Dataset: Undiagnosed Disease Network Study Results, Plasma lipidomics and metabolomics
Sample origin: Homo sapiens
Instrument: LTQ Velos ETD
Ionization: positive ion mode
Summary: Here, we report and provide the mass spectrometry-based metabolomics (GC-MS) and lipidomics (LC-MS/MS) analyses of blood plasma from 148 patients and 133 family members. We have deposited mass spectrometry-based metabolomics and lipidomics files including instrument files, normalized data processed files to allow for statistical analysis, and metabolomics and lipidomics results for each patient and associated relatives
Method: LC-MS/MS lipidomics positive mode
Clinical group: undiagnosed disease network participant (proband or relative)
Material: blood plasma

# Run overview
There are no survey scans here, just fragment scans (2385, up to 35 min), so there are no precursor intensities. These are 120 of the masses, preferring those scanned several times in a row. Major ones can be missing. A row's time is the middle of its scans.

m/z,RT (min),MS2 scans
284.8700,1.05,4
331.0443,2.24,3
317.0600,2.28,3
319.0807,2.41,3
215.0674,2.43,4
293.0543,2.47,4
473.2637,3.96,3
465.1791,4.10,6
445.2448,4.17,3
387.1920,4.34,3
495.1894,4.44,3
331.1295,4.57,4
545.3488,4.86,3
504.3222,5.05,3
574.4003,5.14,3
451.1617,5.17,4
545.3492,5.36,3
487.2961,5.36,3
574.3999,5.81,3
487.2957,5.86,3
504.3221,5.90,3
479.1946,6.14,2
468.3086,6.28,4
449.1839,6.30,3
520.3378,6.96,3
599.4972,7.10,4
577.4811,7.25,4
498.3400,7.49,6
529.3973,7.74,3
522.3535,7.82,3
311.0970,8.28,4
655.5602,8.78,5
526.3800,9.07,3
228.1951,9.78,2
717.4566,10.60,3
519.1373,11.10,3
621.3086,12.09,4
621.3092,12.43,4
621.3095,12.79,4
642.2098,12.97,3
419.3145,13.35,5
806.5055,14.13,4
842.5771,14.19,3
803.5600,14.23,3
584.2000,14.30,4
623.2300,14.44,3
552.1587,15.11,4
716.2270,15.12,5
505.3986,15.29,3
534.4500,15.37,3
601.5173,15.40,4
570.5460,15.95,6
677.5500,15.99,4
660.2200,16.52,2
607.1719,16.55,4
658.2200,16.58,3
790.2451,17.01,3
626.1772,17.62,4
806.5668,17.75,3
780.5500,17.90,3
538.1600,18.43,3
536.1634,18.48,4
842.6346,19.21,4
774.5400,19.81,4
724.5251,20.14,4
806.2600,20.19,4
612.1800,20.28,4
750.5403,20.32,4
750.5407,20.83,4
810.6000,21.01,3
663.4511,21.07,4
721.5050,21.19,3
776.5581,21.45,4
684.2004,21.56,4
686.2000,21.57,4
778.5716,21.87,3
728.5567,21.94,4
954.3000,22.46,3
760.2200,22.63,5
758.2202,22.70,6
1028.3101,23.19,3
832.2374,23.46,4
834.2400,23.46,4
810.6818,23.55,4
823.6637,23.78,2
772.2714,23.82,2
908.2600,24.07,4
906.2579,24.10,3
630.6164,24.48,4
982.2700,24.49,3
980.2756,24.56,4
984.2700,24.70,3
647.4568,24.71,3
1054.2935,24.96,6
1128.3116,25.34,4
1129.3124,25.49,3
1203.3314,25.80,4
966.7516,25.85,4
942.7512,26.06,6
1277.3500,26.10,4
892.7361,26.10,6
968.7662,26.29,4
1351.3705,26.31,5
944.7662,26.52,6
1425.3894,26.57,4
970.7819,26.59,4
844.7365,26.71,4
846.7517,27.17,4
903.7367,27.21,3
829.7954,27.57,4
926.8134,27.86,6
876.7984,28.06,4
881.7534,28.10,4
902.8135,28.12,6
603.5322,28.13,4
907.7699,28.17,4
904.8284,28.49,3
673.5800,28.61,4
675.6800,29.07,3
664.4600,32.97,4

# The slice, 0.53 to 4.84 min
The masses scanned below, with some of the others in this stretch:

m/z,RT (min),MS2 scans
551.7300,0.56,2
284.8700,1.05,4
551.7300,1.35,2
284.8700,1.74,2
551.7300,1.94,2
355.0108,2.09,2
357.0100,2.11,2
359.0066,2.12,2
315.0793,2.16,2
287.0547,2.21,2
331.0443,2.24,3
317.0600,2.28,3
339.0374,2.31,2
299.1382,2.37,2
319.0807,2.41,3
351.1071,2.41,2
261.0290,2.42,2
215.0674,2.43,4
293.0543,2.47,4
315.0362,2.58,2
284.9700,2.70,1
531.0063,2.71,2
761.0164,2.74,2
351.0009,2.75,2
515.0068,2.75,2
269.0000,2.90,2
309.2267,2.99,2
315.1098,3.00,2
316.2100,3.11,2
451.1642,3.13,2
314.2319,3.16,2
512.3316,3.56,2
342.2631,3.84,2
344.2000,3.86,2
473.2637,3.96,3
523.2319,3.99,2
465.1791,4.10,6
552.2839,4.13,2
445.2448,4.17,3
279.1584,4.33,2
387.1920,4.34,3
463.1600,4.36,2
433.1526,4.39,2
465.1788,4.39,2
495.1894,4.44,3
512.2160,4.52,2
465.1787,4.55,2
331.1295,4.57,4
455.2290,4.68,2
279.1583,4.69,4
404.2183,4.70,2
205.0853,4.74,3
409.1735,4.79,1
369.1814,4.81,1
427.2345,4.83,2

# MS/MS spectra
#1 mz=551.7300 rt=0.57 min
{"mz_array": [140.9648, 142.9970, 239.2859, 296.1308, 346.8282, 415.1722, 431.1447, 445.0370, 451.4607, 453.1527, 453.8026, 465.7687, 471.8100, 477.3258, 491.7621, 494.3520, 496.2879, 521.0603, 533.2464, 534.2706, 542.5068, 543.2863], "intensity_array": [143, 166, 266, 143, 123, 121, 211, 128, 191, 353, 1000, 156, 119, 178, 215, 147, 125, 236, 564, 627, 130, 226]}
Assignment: Likely inorganic or metal-containing ion. A better scan would help confirm this.

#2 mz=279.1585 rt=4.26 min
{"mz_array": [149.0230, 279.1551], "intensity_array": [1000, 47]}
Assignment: [M+H]+ of C16H22O4; a weak lead is Dibutyl phthalate, CCCCOC(=O)c1ccccc1C(=O)OCCCC or something close to it.
Peaks: 149.0230 C8H5O3+ loss of C8H18O

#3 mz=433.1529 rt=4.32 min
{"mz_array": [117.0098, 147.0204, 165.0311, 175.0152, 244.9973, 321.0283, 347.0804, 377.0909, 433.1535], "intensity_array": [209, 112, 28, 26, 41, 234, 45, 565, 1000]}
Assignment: Tentative composition C19H31O7P2+.
Possible structures for C19H30O7P2 [M+H]+ (probability): 16% CC(C)(C)c1ccc(OP2(=O)OCC3(COP(=O)(O)C3)CO2)c(C(C)(C)C)c1 (in silico); 84% none of these
Peaks: 433.1535 precursor; 377.0909 C15H23O7P2+ loss of C4H8; 347.0804 C14H21O6P2+ loss of C5H10O; 321.0283 C11H15O7P2+ loss of C8H16; 244.9973 C5H11O7P2+ loss of C14H20; 175.0152 C6H8O4P+; 165.0311 C5H10O4P+; 147.0204 C5H8O3P+

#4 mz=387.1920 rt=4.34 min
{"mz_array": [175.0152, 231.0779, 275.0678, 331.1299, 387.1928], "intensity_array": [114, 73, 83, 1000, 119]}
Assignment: Losses from the precursor: C4H8 to 331.1299. Ranked ion formulas (unconfirmed): C19H32O6P+, score 0.55; C24H28NaO3+, score 0.09. Under C19H32O6P+: assigned product ions: 331.1299 C15H24O6P+, 275.0678 C11H16O6P+, 231.0779 C10H16O4P+, 175.0152 C6H8O4P+.

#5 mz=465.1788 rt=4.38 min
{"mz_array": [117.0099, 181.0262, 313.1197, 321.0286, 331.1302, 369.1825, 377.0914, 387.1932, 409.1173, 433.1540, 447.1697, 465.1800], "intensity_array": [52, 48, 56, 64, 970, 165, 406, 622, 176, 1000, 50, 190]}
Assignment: Losses from the precursor: CH4O to 433.1540, C4H8 to 409.1173. Ranked ion formulas (unconfirmed): C20H35O8P2+, score 0.63. The first would be C20H34O8P2 as [M+H]+. Under C20H35O8P2+: peaks explained: 447.1697 C20H33O7P2+, 433.1540 C19H31O7P2+, 409.1173 C16H27O8P2+, 377.0914 C15H23O7P2+, 369.1825 C19H30O5P+, 321.0286 C11H15O7P2+, 313.1197 C15H22O5P+, 181.0262 C5H10O5P+.

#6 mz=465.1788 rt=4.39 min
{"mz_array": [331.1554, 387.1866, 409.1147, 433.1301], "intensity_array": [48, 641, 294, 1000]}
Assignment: Ranked ion formulas (unconfirmed): C29H25N2O4+, score 0.30.

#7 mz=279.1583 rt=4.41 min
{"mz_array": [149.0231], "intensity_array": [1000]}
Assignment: [M+H]+ of C16H22O4; a weak lead is Dibutyl phthalate, CCCCOC(=O)c1ccccc1C(=O)OCCCC or something close to it. Class: Benzene and substituted derivatives.
Peaks: 149.0231 C8H5O3+ loss of C8H18O

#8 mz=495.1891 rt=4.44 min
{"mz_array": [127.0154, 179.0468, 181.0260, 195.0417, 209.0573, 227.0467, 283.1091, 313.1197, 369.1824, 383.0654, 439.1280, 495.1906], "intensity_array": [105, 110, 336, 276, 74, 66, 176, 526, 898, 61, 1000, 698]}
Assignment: Losses from the precursor: C4H8 to 439.1280. Ranked ion formulas (unconfirmed): C21H37O9P2+, score 0.82. The first would be C21H36O9P2 as [M+H]+. Under C21H37O9P2+: peaks explained: 439.1280 C17H29O9P2+, 383.0654 C13H21O9P2+, 369.1824 C19H30O5P+, 313.1197 C15H22O5P+, 283.1091 C14H20O4P+, 227.0467 C10H12O4P+, 209.0573 C7H14O5P+, 195.0417 C6H12O5P+, 181.0260 C5H10O5P+, 179.0468 C6H12O4P+, 127.0154 C2H8O4P+.

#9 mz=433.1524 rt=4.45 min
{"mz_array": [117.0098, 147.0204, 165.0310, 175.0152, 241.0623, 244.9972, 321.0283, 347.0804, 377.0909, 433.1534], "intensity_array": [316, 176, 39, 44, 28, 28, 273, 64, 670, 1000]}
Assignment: Tentative composition C19H31O7P2+.
Possible structures for C19H30O7P2 [M+H]+ (probability): 16% CC(C)(C)c1ccc(OP2(=O)OCC3(COP(=O)(O)C3)CO2)c(C(C)(C)C)c1 (in silico); 84% none of these
Peaks: 433.1534 precursor; 377.0909 C15H23O7P2+ loss of C4H8; 347.0804 C14H21O6P2+ loss of C5H10O; 321.0283 C11H15O7P2+ loss of C8H16; 244.9972 C5H11O7P2+ loss of C14H20; 241.0623 C11H14O4P+ loss of C8H17O3P; 175.0152 C6H8O4P+; 165.0310 C5H10O4P+; 147.0204 C5H8O3P+

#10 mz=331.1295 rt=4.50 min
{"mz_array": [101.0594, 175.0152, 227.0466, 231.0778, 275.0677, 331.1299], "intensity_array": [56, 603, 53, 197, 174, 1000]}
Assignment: Tentative composition C15H24O6P+.
Possible structures for C15H23O6P [M+H]+ (probability): 15% CCCCOP(=O)(OCC1(CO)COC1)Oc1ccccc1 (in silico); 85% none of these
Peaks: 331.1299 precursor; 275.0677 C11H16O6P+ loss of C4H8; 231.0778 C10H16O4P+ loss of C5H8O2; 227.0466 C10H12O4P+ loss of C5H12O2; 175.0152 C6H8O4P+ loss of C9H16O2; 101.0594 C5H9O2+

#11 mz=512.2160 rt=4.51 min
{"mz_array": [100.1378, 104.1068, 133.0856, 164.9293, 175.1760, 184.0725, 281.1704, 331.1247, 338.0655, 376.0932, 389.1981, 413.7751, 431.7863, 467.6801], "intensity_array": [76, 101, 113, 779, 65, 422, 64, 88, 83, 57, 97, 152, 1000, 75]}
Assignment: Low-mass fragments fit 133.0856 C6H13O3+, 104.1068 C5H14NO+.

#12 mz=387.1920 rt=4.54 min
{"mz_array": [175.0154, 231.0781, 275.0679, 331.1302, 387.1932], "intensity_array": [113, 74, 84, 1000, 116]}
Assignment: Losses from the precursor: C4H8 to 331.1302. Ranked ion formulas (unconfirmed): C19H32O6P+, score 0.56; C24H28NaO3+, score 0.09. Under C19H32O6P+: peaks explained: 331.1302 C15H24O6P+, 275.0679 C11H16O6P+, 231.0781 C10H16O4P+, 175.0154 C6H8O4P+.

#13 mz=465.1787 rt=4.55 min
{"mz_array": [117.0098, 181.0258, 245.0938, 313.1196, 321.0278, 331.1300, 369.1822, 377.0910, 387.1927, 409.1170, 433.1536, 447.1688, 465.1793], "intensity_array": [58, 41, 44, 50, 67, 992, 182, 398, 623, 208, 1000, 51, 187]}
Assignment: Losses from the precursor: CH4O to 433.1536, C4H8 to 409.1170. Ranked ion formulas (unconfirmed): C20H35O8P2+, score 0.65. The first would be C20H34O8P2 as [M+H]+. Under C20H35O8P2+: peaks explained: 447.1688 C20H33O7P2+, 433.1536 C19H31O7P2+, 409.1170 C16H27O8P2+, 377.0910 C15H23O7P2+, 369.1822 C19H30O5P+, 321.0278 C11H15O7P2+, 313.1196 C15H22O5P+, 245.0938 C11H18O4P+, 181.0258 C5H10O5P+.

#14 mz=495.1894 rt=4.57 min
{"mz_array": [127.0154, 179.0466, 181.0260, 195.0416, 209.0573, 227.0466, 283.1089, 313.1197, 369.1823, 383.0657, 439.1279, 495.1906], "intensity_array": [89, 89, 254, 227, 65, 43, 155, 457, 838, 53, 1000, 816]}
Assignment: Losses from the precursor: C4H8 to 439.1279. Ranked ion formulas (unconfirmed): C21H37O9P2+, score 0.82. The first would be C21H36O9P2 as [M+H]+. Under C21H37O9P2+: fragment formulas: 439.1279 C17H29O9P2+, 383.0657 C13H21O9P2+, 369.1823 C19H30O5P+, 313.1197 C15H22O5P+, 283.1089 C14H20O4P+, 227.0466 C10H12O4P+, 209.0573 C7H14O5P+, 195.0416 C6H12O5P+, 181.0260 C5H10O5P+, 179.0466 C6H12O4P+, 127.0154 C2H8O4P+.

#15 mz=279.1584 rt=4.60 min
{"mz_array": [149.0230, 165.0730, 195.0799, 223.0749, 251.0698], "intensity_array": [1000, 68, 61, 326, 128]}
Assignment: Ion formula C16H23O4+; adduct and structure open. A better scan would help confirm this.
Possible structures for C16H22O4 [M+H]+ (probability): 8% MEHP, CCCCC(CC)COC(=O)c1ccccc1C(=O)O; 7% Diisobutyl phthalate, CC(C)COC(=O)c1ccccc1C(=O)OCC(C)C; 6% Dibutyl phthalate, CCCCOC(=O)c1ccccc1C(=O)OCCCC; 5% Octyl hydrogen phthalate, CCCCCCCCOC(=O)c1ccccc1C(=O)O; 74% none of these
Peaks: 195.0799 C14H11O+; 149.0230 C8H5O3+ loss of C8H18O

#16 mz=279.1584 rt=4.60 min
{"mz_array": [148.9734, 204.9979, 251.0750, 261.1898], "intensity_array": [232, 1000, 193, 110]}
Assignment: Ion formula C16H23O4+; adduct and structure open. A better scan would help confirm this. Much of the strong signal is not assigned to this ion.

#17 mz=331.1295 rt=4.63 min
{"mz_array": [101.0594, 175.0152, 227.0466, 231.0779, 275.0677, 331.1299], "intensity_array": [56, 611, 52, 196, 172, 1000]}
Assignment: Tentative composition C15H24O6P+.
Possible structures for C15H23O6P [M+H]+ (probability): 15% CCCCOP(=O)(OCC1(CO)COC1)Oc1ccccc1 (in silico); 85% none of these
Peaks: 331.1299 precursor; 275.0677 C11H16O6P+ loss of C4H8; 231.0779 C10H16O4P+ loss of C5H8O2; 227.0466 C10H12O4P+ loss of C5H12O2; 175.0152 C6H8O4P+ loss of C9H16O2; 101.0594 C5H9O2+

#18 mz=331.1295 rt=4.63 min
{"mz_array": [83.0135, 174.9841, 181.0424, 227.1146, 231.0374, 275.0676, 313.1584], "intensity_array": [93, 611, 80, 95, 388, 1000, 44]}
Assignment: Tentative composition C18H15N6O+. Possibly formed in the source.

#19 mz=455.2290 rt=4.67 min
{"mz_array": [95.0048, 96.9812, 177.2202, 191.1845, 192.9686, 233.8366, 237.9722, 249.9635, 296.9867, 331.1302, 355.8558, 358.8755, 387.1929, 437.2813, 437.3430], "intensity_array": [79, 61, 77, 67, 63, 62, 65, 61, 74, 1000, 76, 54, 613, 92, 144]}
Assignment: C25H27N8O+; most likely C25H26N8O as [M+H]+. No structure assigned. A better scan would help confirm this.
Peaks: 387.1929 C22H23N6O+ loss of C3H4N2; 331.1302 C18H15N6O+ loss of C7H12N2

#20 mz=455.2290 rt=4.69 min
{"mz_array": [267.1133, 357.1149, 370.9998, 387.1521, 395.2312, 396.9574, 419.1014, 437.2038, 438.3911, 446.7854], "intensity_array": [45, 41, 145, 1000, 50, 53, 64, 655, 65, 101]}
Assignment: Tentative composition C25H27N8O+. A better scan would help confirm this. Much of the strong signal is not assigned to this ion.

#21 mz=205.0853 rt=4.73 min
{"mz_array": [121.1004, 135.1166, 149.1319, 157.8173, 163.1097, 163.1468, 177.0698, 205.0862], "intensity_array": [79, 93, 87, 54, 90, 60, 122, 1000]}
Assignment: Tentative composition C12H13O3+. A better scan would help confirm this.

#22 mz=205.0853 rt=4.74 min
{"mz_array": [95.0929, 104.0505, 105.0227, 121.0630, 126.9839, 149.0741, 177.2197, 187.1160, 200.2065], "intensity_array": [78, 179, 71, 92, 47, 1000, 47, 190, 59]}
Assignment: Ion formula C12H13O3+; adduct and structure open. A better scan would help confirm this. Much of the strong signal is not assigned to this ion.

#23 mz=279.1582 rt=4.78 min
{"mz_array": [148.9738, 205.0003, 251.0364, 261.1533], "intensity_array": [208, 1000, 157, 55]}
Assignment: Ion formula C16H23O4+; adduct and structure open. A better scan would help confirm this. Much of the strong signal is not assigned to this ion.

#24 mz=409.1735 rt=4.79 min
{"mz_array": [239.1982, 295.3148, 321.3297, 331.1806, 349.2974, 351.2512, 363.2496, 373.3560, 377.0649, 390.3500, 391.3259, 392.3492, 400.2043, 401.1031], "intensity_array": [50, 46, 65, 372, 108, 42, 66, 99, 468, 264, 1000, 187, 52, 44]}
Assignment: Tentative composition C23H25N2O5+. A better scan would help confirm this. Much of the strong signal is not assigned to this ion.

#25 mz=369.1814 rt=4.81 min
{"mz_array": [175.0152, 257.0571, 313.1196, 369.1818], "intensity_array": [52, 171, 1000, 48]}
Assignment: Losses from the precursor: C4H8 to 313.1196. Ranked ion formulas (unconfirmed): C19H30O5P+, score 0.63; C24H26NaO2+, score 0.15. The first would be C19H29O5P as [M+H]+. Under C19H30O5P+: fragment formulas: 313.1196 C15H22O5P+, 257.0571 C11H14O5P+, 175.0152 C6H8O4P+.

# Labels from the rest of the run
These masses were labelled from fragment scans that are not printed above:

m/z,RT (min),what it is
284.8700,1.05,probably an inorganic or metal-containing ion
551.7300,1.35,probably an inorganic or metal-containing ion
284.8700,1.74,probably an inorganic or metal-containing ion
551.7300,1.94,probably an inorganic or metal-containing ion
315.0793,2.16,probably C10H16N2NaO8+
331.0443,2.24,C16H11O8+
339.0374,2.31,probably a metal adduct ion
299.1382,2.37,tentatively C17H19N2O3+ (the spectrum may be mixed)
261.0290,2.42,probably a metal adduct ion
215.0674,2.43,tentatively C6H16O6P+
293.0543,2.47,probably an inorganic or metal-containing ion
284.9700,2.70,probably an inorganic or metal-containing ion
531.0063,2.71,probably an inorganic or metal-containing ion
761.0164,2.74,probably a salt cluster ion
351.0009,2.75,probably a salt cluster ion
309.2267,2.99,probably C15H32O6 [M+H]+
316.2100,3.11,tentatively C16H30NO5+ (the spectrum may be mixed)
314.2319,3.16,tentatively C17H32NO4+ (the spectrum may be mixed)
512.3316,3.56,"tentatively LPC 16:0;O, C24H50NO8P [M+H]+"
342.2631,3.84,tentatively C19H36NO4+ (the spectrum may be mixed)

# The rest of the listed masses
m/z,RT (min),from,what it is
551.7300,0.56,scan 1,probably an inorganic or metal-containing ion
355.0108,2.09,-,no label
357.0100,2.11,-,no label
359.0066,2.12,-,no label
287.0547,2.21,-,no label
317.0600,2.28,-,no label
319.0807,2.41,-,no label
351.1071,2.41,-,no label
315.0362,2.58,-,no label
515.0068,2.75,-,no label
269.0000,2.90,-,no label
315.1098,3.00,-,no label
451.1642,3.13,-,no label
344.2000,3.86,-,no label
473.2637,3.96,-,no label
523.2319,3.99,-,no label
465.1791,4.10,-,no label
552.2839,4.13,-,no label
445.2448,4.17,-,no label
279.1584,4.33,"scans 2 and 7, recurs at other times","tentatively Dibutyl phthalate or an isomer, C16H22O4 [M+H]+, usually a lab contaminant (perhaps background, or a peak's tail)"
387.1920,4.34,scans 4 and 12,no label
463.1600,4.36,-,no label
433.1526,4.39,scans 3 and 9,tentatively C19H31O7P2+
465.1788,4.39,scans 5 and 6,no label
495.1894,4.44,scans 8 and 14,no label
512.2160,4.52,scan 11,no label
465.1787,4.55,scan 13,no label
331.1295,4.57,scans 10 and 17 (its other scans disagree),tentatively C15H24O6P+
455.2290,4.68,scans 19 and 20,probably C25H26N8O [M+H]+
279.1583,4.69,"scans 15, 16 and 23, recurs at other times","probably C16H23O4+ (perhaps background, or a peak's tail)"
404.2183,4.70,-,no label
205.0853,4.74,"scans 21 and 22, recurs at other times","tentatively C12H13O3+ (perhaps background, or a peak's tail)"
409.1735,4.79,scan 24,tentatively C23H25N2O5+ (the spectrum may be mixed)
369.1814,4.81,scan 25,no label
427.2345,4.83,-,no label